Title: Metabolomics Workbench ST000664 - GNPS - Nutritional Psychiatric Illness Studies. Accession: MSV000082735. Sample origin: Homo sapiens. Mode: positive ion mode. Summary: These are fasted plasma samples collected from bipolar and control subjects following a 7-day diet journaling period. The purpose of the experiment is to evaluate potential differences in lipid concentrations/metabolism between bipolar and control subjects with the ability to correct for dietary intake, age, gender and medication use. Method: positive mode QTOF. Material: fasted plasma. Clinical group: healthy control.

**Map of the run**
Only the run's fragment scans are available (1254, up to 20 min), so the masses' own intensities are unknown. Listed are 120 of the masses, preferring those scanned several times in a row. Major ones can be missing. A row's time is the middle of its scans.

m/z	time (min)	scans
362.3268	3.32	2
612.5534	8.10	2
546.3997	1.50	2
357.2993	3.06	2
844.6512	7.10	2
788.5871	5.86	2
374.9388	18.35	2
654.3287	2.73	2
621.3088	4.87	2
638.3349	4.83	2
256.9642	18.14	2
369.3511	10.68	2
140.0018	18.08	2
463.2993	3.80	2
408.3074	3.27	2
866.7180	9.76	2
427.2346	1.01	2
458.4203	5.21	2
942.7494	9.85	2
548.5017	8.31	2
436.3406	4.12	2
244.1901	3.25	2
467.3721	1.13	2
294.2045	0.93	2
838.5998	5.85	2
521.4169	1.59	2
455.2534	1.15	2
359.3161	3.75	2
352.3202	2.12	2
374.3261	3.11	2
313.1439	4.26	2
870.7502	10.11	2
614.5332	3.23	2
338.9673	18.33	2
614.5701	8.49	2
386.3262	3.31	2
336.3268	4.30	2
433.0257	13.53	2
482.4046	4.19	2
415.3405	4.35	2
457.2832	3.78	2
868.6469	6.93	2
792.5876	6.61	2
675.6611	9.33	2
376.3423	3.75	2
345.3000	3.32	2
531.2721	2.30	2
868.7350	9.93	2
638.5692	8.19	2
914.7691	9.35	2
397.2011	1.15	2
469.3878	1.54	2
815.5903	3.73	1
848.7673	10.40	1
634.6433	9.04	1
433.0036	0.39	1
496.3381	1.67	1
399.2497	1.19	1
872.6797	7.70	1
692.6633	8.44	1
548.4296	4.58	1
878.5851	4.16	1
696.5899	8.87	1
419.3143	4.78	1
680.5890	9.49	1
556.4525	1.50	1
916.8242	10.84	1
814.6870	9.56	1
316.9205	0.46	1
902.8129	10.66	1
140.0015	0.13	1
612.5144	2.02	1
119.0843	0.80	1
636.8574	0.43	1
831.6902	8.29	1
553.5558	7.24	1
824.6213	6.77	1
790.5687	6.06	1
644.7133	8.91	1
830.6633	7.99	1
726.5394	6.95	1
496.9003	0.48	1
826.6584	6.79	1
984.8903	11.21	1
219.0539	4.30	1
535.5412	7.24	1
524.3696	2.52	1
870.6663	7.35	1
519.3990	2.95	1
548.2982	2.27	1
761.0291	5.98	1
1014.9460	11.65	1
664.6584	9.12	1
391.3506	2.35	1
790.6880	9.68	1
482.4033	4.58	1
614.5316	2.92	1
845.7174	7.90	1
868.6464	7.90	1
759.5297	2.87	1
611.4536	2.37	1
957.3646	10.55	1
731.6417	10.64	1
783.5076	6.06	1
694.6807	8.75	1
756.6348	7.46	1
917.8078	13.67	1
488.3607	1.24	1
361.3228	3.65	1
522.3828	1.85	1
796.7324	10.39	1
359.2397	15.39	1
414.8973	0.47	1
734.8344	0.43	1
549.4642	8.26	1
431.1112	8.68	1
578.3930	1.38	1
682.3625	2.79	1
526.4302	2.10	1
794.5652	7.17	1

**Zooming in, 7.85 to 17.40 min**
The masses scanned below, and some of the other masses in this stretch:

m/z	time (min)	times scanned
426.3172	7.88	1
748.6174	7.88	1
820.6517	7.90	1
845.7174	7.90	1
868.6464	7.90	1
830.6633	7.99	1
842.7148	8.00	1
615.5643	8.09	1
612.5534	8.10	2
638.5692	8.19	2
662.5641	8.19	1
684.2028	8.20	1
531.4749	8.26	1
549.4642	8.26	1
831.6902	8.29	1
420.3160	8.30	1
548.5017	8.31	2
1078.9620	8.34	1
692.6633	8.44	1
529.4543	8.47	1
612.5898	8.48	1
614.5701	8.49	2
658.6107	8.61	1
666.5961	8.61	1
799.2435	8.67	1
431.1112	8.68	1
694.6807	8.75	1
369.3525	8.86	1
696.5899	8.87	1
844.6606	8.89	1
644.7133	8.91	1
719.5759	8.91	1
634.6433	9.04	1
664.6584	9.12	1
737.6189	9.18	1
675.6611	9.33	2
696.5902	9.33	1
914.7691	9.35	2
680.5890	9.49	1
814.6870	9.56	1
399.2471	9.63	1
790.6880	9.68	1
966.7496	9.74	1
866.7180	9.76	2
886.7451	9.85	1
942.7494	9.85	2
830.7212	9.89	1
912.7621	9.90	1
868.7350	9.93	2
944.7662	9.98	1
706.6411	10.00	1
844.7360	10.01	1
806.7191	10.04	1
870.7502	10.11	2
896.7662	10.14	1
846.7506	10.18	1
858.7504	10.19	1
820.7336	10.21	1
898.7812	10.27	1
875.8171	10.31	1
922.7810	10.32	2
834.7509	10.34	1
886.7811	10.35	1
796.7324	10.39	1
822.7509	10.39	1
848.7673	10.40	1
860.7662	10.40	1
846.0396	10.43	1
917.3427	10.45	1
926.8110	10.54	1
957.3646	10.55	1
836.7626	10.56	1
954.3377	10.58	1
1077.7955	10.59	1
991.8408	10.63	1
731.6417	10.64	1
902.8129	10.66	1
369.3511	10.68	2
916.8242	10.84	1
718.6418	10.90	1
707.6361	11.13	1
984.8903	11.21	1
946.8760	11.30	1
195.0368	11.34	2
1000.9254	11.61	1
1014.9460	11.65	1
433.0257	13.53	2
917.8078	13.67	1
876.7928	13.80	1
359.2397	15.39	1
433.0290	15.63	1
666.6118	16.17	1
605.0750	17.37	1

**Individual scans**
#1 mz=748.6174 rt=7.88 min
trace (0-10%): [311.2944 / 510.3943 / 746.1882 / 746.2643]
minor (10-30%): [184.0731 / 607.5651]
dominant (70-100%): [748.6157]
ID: [M+H]+ of PC O-34:0, C42H86NO7P (rule-based lipid annotation).
Peak assignments: m/z 184.0731 C5H15NO4P+; m/z 311.2944 C20H39O2+; m/z 607.5651 C39H75O4+; m/z 748.6157 C42H87NO7P+ (precursor)

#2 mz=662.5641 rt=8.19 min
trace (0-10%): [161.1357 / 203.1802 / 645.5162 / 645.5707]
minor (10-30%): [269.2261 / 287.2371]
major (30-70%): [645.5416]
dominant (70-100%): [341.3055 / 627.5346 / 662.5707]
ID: Best ion formula, uncertain: C41H76NO5+.
Peak assignments: m/z 203.1802 C15H23+; m/z 269.2261 C20H29+; m/z 287.2371 C20H31O+; m/z 341.3055 C21H41O3+; m/z 627.5346 C41H71O4+; m/z 645.5416 C41H73O5+; m/z 662.5707 C41H76NO5+ (precursor)

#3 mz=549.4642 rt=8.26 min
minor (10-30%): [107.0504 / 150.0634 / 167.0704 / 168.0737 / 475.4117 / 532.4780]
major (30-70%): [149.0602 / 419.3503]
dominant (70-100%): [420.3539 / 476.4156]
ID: Low-mass fragments fit 107.0504 C7H7O+.

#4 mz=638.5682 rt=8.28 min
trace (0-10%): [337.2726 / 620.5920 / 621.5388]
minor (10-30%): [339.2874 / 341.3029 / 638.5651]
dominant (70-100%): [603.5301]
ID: The ion is C39H76NO5+. A better scan would help confirm this.

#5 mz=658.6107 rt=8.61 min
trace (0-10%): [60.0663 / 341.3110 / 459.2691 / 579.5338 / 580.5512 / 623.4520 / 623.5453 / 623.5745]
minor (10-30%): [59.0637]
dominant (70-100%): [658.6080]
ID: Best ion formula, uncertain: C41H81NNaO3+. Another ion of the same compound would help confirm this.

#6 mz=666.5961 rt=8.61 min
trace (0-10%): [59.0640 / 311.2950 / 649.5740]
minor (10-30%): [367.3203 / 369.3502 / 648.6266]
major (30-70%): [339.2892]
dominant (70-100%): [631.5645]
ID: C41H80NO5+; most likely C41H76O5 as [M+NH4]+. No structure assigned. (p = 0.99).
Peak assignments: m/z 311.2950 C20H39O2+; m/z 339.2892 C21H39O3+; m/z 367.3203 C23H43O3+; m/z 631.5645 C41H75O4+; m/z 649.5740 C41H77O5+

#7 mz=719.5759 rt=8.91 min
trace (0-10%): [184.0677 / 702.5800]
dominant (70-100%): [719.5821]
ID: The ion is C42H80NaO7+. Another ion of the same compound would help confirm this.

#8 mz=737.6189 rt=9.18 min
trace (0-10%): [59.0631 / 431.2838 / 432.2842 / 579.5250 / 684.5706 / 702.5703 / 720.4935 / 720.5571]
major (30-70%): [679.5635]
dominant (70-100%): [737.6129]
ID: Ranked ion formulas (unconfirmed): C40H86N2O7P+, score 0.09.

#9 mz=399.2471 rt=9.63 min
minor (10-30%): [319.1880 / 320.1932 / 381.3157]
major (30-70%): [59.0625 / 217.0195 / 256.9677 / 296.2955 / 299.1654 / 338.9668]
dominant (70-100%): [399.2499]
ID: Best ion formula, uncertain: C18H40O7P+.

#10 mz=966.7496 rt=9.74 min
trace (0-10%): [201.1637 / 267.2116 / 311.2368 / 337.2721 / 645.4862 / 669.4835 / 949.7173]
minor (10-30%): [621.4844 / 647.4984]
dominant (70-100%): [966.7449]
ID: Precursor ion composition C63H100NO6+; no structure assigned.
Peak assignments: m/z 201.1637 C15H21+; m/z 337.2721 C21H37O3+; m/z 621.4844 C41H65O4+; m/z 645.4862 C43H65O4+; m/z 966.7449 C63H100NO6+ (precursor)

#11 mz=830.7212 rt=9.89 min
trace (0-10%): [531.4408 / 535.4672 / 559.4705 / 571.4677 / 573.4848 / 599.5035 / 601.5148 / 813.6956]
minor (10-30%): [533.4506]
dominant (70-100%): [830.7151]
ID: The ion is best explained as C52H96NO6+.
Peak assignments: m/z 531.4408 C34H59O4+; m/z 559.4705 C36H63O4+; m/z 573.4848 C37H65O4+; m/z 599.5035 C39H67O4+; m/z 813.6956 C52H93O6+; m/z 830.7151 C52H96NO6+ (precursor)

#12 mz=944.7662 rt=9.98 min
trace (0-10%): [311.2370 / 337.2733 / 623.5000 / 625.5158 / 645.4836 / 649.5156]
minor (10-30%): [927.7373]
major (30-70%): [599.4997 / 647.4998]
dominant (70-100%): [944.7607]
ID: Level 4: C61H102NO6+.
Peak assignments: m/z 311.2370 C22H31O+; m/z 337.2733 C21H37O3+; m/z 623.5000 C41H67O4+; m/z 625.5158 C41H69O4+; m/z 647.4998 C43H67O4+; m/z 649.5156 C43H69O4+; m/z 944.7607 C61H102NO6+ (precursor)

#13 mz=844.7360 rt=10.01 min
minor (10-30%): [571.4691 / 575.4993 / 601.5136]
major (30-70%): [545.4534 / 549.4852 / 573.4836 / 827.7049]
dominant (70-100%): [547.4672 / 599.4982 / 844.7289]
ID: The ion is best explained as C53H98NO6+.
Peak assignments: m/z 545.4534 C35H61O4+; m/z 549.4852 C35H65O4+; m/z 571.4691 C37H63O4+

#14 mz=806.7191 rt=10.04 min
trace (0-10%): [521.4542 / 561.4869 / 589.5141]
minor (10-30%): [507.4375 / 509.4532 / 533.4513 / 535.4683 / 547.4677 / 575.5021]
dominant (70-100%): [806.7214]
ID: triacylglycerol; TG 47:2; C50H92O6; [M+NH4]+.
Peak assignments: m/z 521.4542 C33H61O4+; m/z 561.4869 C36H65O4+; m/z 575.5021 C37H67O4+; m/z 806.7214 C50H96NO6+ (precursor)

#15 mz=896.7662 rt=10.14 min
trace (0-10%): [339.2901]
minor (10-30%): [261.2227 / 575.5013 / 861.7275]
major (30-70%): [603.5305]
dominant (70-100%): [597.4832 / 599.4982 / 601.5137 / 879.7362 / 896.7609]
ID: Formula only (level 4): ion C57H102NO6+; adduct uncertain.
Peak assignments: m/z 261.2227 C18H29O+; m/z 339.2901 C21H39O3+; m/z 575.5013 C37H67O4+; m/z 896.7609 C57H102NO6+ (precursor)

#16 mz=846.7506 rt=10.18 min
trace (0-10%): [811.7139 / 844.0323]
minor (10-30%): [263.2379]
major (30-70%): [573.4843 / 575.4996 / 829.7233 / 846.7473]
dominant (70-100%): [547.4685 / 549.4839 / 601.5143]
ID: Level 3: TG 50:3 | C53H96O6 | [M+NH4]+.
Peak assignments: m/z 263.2379 C18H31O+; m/z 811.7139 C53H95O5+; m/z 829.7233 C53H97O6+; m/z 846.7473 C53H100NO6+ (precursor)

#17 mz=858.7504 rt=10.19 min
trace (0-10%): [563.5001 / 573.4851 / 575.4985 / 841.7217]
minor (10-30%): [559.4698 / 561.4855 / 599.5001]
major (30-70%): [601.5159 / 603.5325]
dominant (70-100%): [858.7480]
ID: Precursor ion composition C54H100NO6+; no structure assigned.
Peak assignments: m/z 559.4698 C36H63O4+; m/z 561.4855 C36H65O4+; m/z 563.5001 C36H67O4+; m/z 573.4851 C37H65O4+; m/z 599.5001 C39H67O4+; m/z 601.5159 C39H69O4+; m/z 603.5325 C39H71O4+; m/z 858.7480 C54H100NO6+ (precursor)

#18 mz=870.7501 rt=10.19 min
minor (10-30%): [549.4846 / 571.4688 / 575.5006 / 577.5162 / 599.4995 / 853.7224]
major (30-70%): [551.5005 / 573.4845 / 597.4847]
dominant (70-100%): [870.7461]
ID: Formula only (level 4): ion C55H100NO6+; adduct uncertain.
Peak assignments: m/z 549.4846 C35H65O4+; m/z 551.5005 C35H67O4+; m/z 571.4688 C37H63O4+; m/z 573.4845 C37H65O4+; m/z 575.5006 C37H67O4+; m/z 577.5162 C37H69O4+; m/z 597.4847 C39H65O4+; m/z 870.7461 C55H100NO6+ (precursor)

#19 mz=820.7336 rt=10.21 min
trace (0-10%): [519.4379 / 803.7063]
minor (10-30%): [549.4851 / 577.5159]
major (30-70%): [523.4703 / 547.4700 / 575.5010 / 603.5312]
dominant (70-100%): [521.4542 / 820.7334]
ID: triacylglycerol; TG 48:2; C51H94O6; [M+NH4]+.
Peak assignments: m/z 519.4379 C33H59O4+; m/z 521.4542 C33H61O4+; m/z 523.4703 C33H63O4+; m/z 547.4700 C35H63O4+; m/z 549.4851 C35H65O4+; m/z 575.5010 C37H67O4+; m/z 577.5159 C37H69O4+; m/z 603.5312 C39H71O4+; m/z 820.7334 C51H98NO6+ (precursor)

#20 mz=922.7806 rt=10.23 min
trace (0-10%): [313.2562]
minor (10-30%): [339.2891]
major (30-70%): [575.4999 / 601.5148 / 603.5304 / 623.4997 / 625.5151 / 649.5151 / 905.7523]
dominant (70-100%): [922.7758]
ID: Precursor ion composition C59H104NO6+; no structure assigned.
Peak assignments: m/z 339.2891 C21H39O3+

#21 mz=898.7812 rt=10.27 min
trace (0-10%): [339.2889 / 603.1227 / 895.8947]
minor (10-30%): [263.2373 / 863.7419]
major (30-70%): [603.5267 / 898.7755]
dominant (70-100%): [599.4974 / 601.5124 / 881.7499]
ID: The ion is best explained as C57H104NO6+.
Peak assignments: m/z 263.2373 C18H31O+; m/z 339.2889 C21H39O3+; m/z 603.5267 C38H69NO4+•

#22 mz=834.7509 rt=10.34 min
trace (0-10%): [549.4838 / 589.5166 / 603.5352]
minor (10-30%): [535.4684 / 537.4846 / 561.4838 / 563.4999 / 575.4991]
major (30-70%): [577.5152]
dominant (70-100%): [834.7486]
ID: Level 3: TG 49:2 | C52H96O6 | [M+NH4]+.
Peak assignments: m/z 537.4846 C34H65O4+; m/z 589.5166 C38H69O4+; m/z 603.5352 C39H71O4+; m/z 834.7486 C52H100NO6+ (precursor)

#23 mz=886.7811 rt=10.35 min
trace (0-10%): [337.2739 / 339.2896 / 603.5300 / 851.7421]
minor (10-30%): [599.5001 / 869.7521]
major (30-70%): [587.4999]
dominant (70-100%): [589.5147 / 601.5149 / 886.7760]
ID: Level 4: C56H104NO6+.
Peak assignments: m/z 337.2739 C21H37O3+; m/z 339.2896 C21H39O3+; m/z 587.4999 C38H67O4+; m/z 599.5001 C39H67O4+

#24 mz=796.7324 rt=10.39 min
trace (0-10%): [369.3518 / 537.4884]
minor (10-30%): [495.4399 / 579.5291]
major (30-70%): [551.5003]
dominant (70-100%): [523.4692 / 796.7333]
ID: Lipid: TG 46:0 (C49H94O6, [M+NH4]+).
Peak assignments: m/z 369.3518 C27H45+; m/z 495.4399 C31H59O4+; m/z 523.4692 C33H63O4+; m/z 537.4884 C34H65O4+; m/z 551.5003 C35H67O4+; m/z 796.7333 C49H98NO6+ (precursor)

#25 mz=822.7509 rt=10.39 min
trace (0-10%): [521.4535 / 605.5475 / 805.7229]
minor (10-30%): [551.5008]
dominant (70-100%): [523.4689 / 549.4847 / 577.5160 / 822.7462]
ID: Level 3: TG 48:1 | C51H96O6 | [M+NH4]+.
Peak assignments: m/z 521.4535 C33H61O4+; m/z 549.4847 C35H65O4+; m/z 551.5008 C35H67O4+; m/z 577.5160 C37H69O4+; m/z 605.5475 C39H73O4+; m/z 822.7462 C51H100NO6+ (precursor)

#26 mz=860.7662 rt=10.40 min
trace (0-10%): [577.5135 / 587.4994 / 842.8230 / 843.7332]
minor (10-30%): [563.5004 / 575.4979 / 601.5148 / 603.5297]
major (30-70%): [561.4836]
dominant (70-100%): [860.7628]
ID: Lipid: TG 51:3 (C54H98O6, [M+NH4]+).
Peak assignments: m/z 563.5004 C36H67O4+; m/z 860.7628 C54H102NO6+ (precursor)

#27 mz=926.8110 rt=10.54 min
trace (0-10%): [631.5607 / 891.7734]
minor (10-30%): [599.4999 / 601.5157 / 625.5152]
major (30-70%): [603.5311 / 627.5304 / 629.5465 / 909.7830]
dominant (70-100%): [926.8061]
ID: The ion is best explained as C59H108NO6+.
Peak assignments: m/z 599.4999 C39H67O4+; m/z 601.5157 C39H69O4+

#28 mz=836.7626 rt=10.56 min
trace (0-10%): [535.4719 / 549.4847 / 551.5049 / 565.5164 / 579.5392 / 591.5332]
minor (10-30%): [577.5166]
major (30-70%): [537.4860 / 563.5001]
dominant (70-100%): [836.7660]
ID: [M+NH4]+ of TG 49:1, C52H98O6 (rule-based lipid annotation).
Peak assignments: m/z 535.4719 C34H63O4+; m/z 537.4860 C34H65O4+; m/z 549.4847 C35H65O4+; m/z 551.5049 C35H67O4+; m/z 565.5164 C36H69O4+; m/z 577.5166 C37H69O4+; m/z 579.5392 C37H71O4+; m/z 591.5332 C38H71O4+; m/z 836.7660 C52H102NO6+ (precursor)

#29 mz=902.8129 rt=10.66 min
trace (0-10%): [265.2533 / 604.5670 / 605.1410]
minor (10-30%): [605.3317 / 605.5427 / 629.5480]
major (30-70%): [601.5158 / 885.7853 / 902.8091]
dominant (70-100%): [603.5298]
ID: The ion is C57H108NO6+.

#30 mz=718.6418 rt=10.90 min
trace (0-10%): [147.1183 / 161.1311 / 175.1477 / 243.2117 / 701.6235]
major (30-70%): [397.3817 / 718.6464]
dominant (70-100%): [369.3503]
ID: Likely the lipid CE 22:4 (C49H80O2, [M+NH4]+). (p = 0.71).
Peak assignments: m/z 369.3503 C27H45+; m/z 397.3817 C29H49+; m/z 718.6464 C49H84NO2+ (precursor)

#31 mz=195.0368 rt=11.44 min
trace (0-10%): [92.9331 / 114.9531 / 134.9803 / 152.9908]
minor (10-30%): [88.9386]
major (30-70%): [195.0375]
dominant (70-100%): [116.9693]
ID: Likely inorganic or metal-containing ion. (p = 0.80)

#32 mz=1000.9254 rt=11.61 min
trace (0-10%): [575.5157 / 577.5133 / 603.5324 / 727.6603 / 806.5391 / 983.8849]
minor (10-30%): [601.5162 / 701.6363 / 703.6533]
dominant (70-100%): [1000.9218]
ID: The ion is C64H122NO6+. (p = 0.96).
Peak assignments: m/z 601.5162 C39H69O4+; m/z 603.5324 C39H71O4+; m/z 701.6363 C45H83NO4+•; m/z 703.6533 C45H85NO4+•; m/z 727.6603 C48H87O4+; m/z 1000.9218 C64H122NO6+ (precursor)

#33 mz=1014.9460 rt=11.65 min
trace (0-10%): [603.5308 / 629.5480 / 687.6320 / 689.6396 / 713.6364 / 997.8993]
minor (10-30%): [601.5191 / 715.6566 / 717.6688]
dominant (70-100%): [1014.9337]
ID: The ion is C65H124NO6+. (p = 0.99). Class: Glycerolipids.
Peak assignments: m/z 601.5191 C39H69O4+; m/z 629.5480 C41H73O4+; m/z 687.6320 C45H83O4+; m/z 715.6566 C47H87O4+; m/z 717.6688 C46H87NO4+•; m/z 1014.9337 C65H124NO6+ (precursor)

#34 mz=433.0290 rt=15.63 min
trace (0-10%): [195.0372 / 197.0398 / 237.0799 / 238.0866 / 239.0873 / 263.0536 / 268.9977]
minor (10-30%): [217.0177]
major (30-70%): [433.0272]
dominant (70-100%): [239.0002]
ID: Ranked ion formulas (unconfirmed): C13H15N4O9P2+, score 0.12.

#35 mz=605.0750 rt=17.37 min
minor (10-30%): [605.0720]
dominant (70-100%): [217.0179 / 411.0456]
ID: Ranked ion formulas (unconfirmed): C18H27N2O17P2+, score 0.15.

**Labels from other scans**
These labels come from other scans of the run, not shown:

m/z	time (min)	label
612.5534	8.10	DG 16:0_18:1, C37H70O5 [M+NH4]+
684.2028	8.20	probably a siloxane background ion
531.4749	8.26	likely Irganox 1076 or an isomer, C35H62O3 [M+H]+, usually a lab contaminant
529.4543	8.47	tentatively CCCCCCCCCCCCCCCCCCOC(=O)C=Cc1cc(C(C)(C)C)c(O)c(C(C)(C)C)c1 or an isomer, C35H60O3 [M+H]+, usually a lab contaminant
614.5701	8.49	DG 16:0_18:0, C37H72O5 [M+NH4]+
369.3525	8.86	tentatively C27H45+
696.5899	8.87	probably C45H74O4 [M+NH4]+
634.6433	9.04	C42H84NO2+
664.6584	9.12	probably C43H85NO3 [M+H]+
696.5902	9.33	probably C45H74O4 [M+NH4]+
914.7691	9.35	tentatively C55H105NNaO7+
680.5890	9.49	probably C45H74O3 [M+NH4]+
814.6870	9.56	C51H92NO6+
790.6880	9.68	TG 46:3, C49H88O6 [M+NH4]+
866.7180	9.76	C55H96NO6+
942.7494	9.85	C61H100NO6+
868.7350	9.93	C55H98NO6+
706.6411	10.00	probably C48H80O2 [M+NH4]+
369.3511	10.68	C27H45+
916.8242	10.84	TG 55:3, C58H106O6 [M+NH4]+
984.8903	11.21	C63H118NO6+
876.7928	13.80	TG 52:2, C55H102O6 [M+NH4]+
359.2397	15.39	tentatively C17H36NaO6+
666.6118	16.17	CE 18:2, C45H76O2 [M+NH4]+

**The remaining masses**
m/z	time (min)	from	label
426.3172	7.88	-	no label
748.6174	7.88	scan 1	PC O-34:0, C42H86NO7P [M+H]+
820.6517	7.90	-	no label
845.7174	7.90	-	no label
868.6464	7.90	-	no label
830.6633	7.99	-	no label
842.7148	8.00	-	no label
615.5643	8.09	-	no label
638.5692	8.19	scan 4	probably C39H76NO5+
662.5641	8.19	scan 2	tentatively C41H76NO5+
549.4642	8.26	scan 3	no label
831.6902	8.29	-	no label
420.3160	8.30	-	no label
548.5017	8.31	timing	probably [M+NH4]+ of the molecule that gives 531.4749 (likely Irganox 1076 or an isomer), usually a lab contaminant
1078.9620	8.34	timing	probably [2M+NH4]+ of the molecule that gives 531.4749 (likely Irganox 1076 or an isomer), usually a lab contaminant
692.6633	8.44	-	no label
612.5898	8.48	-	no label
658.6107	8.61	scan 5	tentatively C41H81NNaO3+
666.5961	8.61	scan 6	probably C41H76O5 [M+NH4]+
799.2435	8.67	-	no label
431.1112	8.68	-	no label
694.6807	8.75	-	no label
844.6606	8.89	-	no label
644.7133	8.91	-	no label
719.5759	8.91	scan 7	probably C42H80NaO7+
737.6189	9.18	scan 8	no label
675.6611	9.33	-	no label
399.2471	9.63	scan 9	tentatively C18H40O7P+
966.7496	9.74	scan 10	C63H100NO6+
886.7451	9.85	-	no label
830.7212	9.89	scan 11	C52H96NO6+
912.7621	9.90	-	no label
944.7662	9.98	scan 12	C61H102NO6+
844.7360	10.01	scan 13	C53H98NO6+
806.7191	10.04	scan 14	TG 47:2, C50H92O6 [M+NH4]+
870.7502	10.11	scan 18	C55H100NO6+
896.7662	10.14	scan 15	C57H102NO6+
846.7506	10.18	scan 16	TG 50:3, C53H96O6 [M+NH4]+
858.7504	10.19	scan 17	C54H100NO6+
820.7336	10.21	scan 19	TG 48:2, C51H94O6 [M+NH4]+
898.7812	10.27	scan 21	C57H104NO6+
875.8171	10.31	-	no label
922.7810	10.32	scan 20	C59H104NO6+
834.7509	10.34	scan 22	TG 49:2, C52H96O6 [M+NH4]+
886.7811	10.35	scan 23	C56H104NO6+
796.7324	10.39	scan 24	TG 46:0, C49H94O6 [M+NH4]+
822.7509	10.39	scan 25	TG 48:1, C51H96O6 [M+NH4]+
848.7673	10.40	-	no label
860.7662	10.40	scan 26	TG 51:3, C54H98O6 [M+NH4]+
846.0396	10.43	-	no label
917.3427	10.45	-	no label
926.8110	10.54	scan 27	C59H108NO6+
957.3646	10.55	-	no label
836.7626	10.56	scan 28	TG 49:1, C52H98O6 [M+NH4]+
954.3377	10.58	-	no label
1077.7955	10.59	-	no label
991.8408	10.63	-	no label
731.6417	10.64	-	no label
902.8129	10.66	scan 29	probably C57H108NO6+
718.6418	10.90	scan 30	likely CE 22:4, C49H80O2 [M+NH4]+
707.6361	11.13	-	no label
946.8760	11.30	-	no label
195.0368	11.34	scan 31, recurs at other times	probably an inorganic or metal-containing ion (perhaps background, or a peak's tail)
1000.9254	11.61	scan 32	C64H122NO6+
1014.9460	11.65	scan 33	C65H124NO6+
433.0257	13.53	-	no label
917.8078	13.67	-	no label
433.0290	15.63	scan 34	no label
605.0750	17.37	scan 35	no label

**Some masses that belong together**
- At 8.26 min, 3 masses probably come from one molecule, likely Irganox 1076 or an isomer (C35H62O3), usually a lab contaminant: 531.4749 [M+H]+, 548.5017 [M+NH4]+ and 1078.9620 [2M+NH4]+.